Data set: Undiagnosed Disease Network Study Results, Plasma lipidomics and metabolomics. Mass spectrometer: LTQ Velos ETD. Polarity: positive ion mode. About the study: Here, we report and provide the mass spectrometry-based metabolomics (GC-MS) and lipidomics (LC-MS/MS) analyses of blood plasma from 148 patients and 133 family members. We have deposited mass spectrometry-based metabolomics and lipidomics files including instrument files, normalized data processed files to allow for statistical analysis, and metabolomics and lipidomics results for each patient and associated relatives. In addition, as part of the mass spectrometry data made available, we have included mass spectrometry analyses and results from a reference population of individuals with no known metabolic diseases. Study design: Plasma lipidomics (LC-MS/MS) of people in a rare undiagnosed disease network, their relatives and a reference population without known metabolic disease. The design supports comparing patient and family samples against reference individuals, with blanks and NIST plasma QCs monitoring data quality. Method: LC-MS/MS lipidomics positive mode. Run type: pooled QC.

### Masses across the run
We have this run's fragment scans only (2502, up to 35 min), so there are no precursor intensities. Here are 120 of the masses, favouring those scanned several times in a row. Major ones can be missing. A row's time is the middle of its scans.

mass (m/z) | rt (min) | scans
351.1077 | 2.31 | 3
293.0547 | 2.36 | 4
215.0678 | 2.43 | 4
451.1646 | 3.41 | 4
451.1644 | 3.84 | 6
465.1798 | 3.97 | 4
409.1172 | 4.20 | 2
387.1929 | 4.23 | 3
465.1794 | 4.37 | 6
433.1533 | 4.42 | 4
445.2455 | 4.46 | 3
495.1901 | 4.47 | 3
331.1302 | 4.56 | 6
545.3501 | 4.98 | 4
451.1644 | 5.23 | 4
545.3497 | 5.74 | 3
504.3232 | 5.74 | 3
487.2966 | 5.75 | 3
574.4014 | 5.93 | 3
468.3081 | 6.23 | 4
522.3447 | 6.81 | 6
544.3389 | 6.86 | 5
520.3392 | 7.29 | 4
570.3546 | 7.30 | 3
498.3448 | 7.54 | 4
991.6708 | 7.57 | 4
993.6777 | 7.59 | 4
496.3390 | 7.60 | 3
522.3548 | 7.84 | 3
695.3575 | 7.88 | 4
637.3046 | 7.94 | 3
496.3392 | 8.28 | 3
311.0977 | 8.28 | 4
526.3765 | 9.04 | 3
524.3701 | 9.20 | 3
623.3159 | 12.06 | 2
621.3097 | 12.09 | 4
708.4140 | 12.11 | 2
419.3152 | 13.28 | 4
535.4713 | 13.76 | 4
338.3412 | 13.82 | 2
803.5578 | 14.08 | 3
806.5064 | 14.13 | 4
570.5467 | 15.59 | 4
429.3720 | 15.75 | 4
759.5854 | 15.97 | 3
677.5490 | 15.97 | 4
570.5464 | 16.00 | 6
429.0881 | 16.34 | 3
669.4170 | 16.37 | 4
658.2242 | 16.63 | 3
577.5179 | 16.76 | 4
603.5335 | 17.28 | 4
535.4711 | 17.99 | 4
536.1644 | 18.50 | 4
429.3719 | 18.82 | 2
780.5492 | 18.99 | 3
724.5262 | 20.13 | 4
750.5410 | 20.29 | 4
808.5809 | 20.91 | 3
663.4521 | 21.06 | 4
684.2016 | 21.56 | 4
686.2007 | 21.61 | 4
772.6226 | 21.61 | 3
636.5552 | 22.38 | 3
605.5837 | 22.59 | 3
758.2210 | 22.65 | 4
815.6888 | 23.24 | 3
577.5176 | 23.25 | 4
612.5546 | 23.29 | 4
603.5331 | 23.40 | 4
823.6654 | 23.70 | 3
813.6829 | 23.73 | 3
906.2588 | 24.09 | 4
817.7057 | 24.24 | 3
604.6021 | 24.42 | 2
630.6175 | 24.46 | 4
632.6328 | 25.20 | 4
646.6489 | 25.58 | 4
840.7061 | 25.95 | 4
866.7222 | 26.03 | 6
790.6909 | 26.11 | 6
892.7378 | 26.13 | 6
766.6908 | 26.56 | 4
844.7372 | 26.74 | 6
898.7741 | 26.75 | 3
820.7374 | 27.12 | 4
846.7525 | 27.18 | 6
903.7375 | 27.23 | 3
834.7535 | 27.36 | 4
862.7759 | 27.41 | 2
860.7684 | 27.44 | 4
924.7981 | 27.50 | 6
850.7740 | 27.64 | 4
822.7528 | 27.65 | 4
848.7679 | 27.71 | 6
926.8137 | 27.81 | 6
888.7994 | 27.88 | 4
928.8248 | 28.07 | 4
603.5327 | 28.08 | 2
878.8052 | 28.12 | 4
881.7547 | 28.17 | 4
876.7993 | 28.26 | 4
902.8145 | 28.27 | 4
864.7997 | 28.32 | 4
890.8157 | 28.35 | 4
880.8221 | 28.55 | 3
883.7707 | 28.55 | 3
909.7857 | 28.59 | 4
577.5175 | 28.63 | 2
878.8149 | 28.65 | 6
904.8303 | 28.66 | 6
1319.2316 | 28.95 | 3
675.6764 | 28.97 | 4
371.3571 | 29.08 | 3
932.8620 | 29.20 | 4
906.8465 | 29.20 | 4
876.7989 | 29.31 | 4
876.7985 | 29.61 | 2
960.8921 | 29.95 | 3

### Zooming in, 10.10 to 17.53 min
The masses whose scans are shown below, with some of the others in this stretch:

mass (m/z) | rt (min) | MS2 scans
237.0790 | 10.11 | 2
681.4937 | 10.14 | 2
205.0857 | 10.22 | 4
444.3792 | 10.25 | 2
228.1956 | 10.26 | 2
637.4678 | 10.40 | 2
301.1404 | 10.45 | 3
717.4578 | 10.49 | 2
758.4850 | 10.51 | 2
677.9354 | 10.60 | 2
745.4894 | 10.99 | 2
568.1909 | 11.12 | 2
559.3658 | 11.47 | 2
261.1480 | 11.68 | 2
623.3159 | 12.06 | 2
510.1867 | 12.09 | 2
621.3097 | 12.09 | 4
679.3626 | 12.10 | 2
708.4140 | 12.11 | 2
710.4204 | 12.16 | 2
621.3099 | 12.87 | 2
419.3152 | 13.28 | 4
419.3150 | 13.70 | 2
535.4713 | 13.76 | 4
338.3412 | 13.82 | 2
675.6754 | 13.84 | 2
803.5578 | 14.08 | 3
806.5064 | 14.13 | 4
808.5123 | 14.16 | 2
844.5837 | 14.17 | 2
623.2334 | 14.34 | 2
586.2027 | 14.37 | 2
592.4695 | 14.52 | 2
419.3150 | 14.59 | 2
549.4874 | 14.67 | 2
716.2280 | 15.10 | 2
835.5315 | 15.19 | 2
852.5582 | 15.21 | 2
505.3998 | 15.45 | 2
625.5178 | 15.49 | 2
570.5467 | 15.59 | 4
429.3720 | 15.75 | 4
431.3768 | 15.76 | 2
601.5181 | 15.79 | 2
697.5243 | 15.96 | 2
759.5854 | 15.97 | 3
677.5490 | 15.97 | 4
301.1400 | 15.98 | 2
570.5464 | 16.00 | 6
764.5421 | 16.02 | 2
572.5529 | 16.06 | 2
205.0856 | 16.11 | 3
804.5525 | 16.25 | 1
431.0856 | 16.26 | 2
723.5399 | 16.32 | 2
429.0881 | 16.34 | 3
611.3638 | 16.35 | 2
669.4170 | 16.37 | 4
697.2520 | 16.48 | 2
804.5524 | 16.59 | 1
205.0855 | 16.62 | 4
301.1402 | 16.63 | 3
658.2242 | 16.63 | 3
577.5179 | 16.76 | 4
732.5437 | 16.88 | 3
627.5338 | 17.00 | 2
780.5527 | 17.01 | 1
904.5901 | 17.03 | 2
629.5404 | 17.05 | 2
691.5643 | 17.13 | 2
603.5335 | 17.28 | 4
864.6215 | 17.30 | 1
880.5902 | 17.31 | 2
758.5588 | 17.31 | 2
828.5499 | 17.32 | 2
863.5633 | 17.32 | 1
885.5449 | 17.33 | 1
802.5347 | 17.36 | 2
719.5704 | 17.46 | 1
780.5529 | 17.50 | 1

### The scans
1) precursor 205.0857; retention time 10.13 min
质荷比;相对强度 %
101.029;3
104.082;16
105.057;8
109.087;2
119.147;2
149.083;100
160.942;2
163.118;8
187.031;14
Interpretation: Tentative composition C12H13O3+. A better scan would help confirm this. Much of the strong signal is not assigned to this ion.

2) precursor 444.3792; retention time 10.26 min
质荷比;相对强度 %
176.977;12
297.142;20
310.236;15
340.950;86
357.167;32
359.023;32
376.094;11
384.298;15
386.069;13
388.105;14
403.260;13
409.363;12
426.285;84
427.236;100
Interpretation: Reads as siloxane background ion. A better scan would help confirm this.

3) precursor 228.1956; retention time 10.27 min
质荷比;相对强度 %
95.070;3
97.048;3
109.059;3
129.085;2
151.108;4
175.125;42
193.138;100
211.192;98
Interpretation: Tentative composition C13H26NO2+. A better scan would help confirm this. Much of the strong signal is not assigned to this ion.

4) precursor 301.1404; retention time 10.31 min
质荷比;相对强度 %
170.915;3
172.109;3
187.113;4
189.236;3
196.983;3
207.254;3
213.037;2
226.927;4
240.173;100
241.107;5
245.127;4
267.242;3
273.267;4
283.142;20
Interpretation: The ion is C16H22NaO4+. Another ion of the same compound would help confirm this. Much of the strong signal is not assigned to this ion.

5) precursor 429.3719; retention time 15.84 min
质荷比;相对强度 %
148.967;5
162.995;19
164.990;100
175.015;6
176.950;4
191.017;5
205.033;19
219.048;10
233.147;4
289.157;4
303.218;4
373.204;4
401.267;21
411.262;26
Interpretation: The ion is C29H49O2+. A better scan would help confirm this. Much of the strong signal is not assigned to this ion.

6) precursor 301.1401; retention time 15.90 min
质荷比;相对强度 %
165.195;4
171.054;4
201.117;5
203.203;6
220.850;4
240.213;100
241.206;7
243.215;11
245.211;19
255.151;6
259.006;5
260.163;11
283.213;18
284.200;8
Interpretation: Tentative composition C16H22NaO4+. A better scan would help confirm this. Much of the strong signal is not assigned to this ion.

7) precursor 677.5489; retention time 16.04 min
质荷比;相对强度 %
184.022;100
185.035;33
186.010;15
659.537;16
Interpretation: Tentative composition C37H76N2O6P+. The selected precursor is its M+2 isotope peak.

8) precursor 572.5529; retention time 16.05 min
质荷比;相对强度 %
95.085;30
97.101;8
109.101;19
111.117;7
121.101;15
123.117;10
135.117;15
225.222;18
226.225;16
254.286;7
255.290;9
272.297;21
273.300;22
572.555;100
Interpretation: Small ions: 135.117 C10H15+, 123.117 C9H15+, 121.101 C9H13+, 111.117 C8H15+, 109.101 C8H13+, 97.101 C7H13+, 95.085 C7H11+.

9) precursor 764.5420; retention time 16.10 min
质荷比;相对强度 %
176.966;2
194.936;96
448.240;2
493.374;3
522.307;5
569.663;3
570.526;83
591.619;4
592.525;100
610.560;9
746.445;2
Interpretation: Tentative composition C40H79NO10P+. A better scan would help confirm this.

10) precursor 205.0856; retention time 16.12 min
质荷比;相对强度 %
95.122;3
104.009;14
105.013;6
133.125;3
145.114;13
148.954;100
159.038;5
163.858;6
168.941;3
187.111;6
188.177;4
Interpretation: Tentative composition C12H13O3+. A better scan would help confirm this. Much of the strong signal is not assigned to this ion.

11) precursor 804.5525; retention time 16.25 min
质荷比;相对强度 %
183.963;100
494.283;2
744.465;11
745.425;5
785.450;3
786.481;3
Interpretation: Tentative composition C46H79NO8P+. A better scan would help confirm this.

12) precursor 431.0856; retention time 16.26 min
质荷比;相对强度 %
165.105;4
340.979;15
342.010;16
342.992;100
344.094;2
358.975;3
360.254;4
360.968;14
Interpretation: Reads as inorganic or metal-containing ion. A better scan would help confirm this.

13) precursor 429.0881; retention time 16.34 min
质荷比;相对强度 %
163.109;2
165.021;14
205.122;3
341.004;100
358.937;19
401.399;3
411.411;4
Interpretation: Reads as siloxane background ion. A better scan would help confirm this.

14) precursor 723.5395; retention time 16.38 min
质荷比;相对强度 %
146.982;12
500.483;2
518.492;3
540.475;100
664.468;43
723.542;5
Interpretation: A weak lead: SM 34:2;O2, C39H77N2O6P, [M+Na]+.
Peak assignments:
  146.982: C2H5NaO4P+
  664.468: C36H68NNaO6P+ (C3H9N lost)
  723.542: C39H77N2NaO6P+ precursor

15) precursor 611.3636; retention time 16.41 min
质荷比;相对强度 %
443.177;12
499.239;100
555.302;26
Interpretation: Tentative composition C40H52O3P+.
Ranked candidates for C40H51O3P [M+H]+:
  CC(C)(C)c1ccc(OP(Oc2ccc(-c3ccccc3)cc2)Oc2ccc(C(C)(C)C)cc2C(C)(C)C)c(C(C)(C)C)c1 (in silico) 0.10
  not listed 0.90
Peak assignments:
  443.177: C28H28O3P+
  499.239: C32H36O3P+
  555.302: C36H44O3P+ (C4H8 lost)

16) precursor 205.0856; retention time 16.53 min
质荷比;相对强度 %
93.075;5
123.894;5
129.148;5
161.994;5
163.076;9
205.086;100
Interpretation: Tentative composition C12H13O3+. A better scan would help confirm this.

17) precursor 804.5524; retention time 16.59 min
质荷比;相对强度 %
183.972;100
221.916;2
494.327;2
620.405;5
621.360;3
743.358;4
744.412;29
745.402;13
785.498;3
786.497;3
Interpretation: The ion is C46H79NO8P+. A better scan would help confirm this. Much of the strong signal is not assigned to this ion.

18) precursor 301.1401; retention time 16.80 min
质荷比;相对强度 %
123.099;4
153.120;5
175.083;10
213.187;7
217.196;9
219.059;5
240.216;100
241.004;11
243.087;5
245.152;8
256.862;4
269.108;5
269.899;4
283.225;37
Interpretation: The ion is C16H22NaO4+. Another ion of the same compound would help confirm this.

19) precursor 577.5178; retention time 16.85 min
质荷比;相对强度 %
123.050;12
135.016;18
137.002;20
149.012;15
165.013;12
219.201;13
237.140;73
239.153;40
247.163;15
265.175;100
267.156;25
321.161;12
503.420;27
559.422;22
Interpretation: The ion is C37H69O4+. A better scan would help confirm this. Much of the strong signal is not assigned to this ion.

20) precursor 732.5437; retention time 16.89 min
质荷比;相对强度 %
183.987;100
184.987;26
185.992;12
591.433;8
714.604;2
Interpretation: Tentative composition C40H77NO8P+. The selected precursor is its M+2 isotope peak.

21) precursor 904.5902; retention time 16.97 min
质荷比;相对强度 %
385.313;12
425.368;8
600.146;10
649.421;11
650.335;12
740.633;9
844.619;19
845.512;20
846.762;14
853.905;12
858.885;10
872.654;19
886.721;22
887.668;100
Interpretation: Tentative composition C47H87NO13P+. Much of the strong signal is not assigned to this ion.

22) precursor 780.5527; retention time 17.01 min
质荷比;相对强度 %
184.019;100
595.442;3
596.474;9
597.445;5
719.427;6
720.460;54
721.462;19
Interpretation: The ion is C44H79NO8P+. Much of the strong signal is not assigned to this ion.

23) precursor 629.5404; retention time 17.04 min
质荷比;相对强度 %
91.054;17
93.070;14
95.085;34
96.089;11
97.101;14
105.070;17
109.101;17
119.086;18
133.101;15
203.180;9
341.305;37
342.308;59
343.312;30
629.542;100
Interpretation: Tentative composition C41H71O4+. The selected precursor is its M+2 isotope peak.

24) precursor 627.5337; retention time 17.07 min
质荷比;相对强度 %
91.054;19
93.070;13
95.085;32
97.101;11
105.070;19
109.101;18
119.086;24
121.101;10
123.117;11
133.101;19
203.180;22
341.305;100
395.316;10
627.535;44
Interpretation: Tentative composition C41H71O4+.
Peak assignments:
  91.054: C7H7+
  93.070: C7H9+
  95.085: C7H11+
  97.101: C7H13+
  105.070: C8H9+
  109.101: C8H13+
  119.086: C9H11+
  121.101: C9H13+
  123.117: C9H15+
  133.101: C10H13+
  203.180: C15H23+
  341.305: C21H41O3+
  395.316: C24H43O4+
  627.535: C41H71O4+ precursor

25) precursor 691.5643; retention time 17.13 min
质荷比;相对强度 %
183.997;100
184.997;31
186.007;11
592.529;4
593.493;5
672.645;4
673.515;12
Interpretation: Reads as inorganic or metal-containing ion. A better scan would help confirm this.

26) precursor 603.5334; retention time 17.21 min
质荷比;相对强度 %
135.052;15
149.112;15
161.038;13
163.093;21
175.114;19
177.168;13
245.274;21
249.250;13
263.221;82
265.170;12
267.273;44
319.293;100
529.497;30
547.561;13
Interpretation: Tentative composition C39H71O4+. Much of the strong signal is not assigned to this ion.

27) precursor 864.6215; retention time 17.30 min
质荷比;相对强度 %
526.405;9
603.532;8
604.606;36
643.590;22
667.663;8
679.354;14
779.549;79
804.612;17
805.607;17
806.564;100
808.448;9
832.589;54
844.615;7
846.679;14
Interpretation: Tentative composition C46H90NO11S+.

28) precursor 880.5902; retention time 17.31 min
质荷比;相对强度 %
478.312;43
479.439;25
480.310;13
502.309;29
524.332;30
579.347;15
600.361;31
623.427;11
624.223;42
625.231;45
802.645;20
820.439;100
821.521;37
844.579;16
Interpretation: Tentative composition C45H87NO13P+. A better scan would help confirm this.

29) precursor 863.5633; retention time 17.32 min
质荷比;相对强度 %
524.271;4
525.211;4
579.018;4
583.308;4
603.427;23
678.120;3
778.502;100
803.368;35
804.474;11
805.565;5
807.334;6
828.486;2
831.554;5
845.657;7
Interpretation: Ion C45H84O13P+, likely [M+H]+ of C45H83O13P; structure open. A better scan would help confirm this.
Peak assignments:
  778.502: C40H75O12P+•

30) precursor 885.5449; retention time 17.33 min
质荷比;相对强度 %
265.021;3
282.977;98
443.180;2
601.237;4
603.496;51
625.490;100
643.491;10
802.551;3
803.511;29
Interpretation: Appears at about the same time as scan 29, and the two masses fit one molecule, C45H83O13P, as [M+H]+ there and [M+Na]+ here. So this ion is probably C45H83NaO13P+.
Peak assignments:
  601.237: C26H43NaO12P+
  625.490: C33H69O10+

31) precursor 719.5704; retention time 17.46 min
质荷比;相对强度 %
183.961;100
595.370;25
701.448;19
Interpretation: Tentative composition C39H80N2O7P+. A better scan would help confirm this. Much of the strong signal is not assigned to this ion.

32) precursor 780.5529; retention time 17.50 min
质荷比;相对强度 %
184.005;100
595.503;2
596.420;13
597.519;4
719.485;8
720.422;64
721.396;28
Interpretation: Tentative composition C44H79NO8P+.

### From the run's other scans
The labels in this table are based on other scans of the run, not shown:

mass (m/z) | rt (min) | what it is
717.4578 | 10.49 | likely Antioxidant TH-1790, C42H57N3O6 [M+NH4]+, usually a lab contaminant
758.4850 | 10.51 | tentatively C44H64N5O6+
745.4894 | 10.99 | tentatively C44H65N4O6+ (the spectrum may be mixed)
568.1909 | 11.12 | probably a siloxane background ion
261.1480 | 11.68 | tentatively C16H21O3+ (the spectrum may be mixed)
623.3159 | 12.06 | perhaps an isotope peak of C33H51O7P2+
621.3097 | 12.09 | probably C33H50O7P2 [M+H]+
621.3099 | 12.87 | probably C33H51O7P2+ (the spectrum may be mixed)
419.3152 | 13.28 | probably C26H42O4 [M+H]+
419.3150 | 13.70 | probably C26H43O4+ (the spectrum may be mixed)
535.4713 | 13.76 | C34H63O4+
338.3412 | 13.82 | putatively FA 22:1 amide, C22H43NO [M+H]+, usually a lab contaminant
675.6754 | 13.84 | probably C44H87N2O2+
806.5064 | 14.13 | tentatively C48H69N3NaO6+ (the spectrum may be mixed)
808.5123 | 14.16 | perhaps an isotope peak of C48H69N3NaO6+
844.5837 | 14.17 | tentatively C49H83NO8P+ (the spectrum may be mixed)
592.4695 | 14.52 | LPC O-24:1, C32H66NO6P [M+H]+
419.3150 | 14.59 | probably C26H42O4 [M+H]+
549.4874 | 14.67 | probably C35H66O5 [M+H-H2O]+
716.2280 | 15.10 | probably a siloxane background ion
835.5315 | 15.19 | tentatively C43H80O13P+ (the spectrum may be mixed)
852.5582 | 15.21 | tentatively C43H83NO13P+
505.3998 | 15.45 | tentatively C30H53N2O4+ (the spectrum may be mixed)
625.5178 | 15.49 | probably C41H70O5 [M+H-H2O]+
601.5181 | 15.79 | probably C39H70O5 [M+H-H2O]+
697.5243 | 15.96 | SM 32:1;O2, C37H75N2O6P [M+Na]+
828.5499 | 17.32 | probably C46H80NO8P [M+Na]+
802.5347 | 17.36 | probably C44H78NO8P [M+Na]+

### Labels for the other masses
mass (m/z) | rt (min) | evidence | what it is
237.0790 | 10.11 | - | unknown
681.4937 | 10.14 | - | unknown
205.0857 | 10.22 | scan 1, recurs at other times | tentatively C12H13O3+ (the spectrum may be mixed) (perhaps background, or a peak's tail)
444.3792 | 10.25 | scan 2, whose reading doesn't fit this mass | unknown
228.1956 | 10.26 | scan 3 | tentatively C13H26NO2+ (the spectrum may be mixed)
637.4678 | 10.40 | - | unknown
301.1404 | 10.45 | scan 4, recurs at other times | probably C16H22NaO4+ (the spectrum may be mixed) (perhaps background, or a peak's tail)
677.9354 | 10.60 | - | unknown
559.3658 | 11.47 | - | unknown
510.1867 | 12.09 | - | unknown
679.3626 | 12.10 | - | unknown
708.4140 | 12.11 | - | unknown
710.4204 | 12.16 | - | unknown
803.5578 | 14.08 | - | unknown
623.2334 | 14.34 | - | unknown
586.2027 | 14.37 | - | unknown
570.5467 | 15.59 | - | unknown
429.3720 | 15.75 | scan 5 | probably C29H49O2+ (the spectrum may be mixed)
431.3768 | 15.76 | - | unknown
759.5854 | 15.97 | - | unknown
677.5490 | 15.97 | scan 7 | perhaps an isotope peak of C37H76N2O6P+
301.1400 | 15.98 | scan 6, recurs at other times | tentatively C16H22NaO4+ (the spectrum may be mixed) (perhaps background, or a peak's tail)
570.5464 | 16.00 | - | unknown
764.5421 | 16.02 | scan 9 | tentatively C40H79NO10P+
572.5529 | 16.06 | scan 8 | unknown
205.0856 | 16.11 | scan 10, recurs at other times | tentatively C12H13O3+ (the spectrum may be mixed) (perhaps background, or a peak's tail)
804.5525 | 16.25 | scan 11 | tentatively C46H79NO8P+
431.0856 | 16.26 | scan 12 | probably an inorganic or metal-containing ion
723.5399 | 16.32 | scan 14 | tentatively SM 34:2;O2, C39H77N2O6P [M+Na]+
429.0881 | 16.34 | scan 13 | probably a siloxane background ion
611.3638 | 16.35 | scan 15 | tentatively C40H52O3P+
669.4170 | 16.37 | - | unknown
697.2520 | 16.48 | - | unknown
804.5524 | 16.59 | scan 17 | probably C46H79NO8P+ (the spectrum may be mixed)
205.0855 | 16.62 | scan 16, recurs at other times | tentatively C12H13O3+ (perhaps background, or a peak's tail)
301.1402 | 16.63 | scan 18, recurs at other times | probably C16H22NaO4+ (perhaps background, or a peak's tail)
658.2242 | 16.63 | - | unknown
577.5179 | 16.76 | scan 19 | probably C37H69O4+ (the spectrum may be mixed)
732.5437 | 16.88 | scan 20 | perhaps an isotope peak of C40H77NO8P+
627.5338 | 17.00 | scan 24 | tentatively C41H71O4+
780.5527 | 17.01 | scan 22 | probably C44H79NO8P+ (the spectrum may be mixed)
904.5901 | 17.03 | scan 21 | tentatively C47H87NO13P+ (the spectrum may be mixed)
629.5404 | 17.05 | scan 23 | perhaps an isotope peak of C41H71O4+
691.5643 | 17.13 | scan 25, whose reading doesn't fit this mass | unknown
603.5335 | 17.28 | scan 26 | tentatively C39H71O4+ (the spectrum may be mixed)
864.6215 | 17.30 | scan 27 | tentatively C46H90NO11S+
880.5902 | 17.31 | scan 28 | tentatively C45H87NO13P+
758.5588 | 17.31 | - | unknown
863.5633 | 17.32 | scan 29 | probably C45H83O13P [M+H]+
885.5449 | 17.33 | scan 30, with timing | probably [M+Na]+ of the molecule that gives 863.5633 (C45H83O13P)
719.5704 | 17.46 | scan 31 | tentatively C39H80N2O7P+ (the spectrum may be mixed)
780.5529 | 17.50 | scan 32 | tentatively C44H79NO8P+

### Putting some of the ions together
- At 17.32 min, 2 masses probably come from one molecule, C45H83O13P: 863.5633 [M+H]+ and 885.5449 [M+Na]+.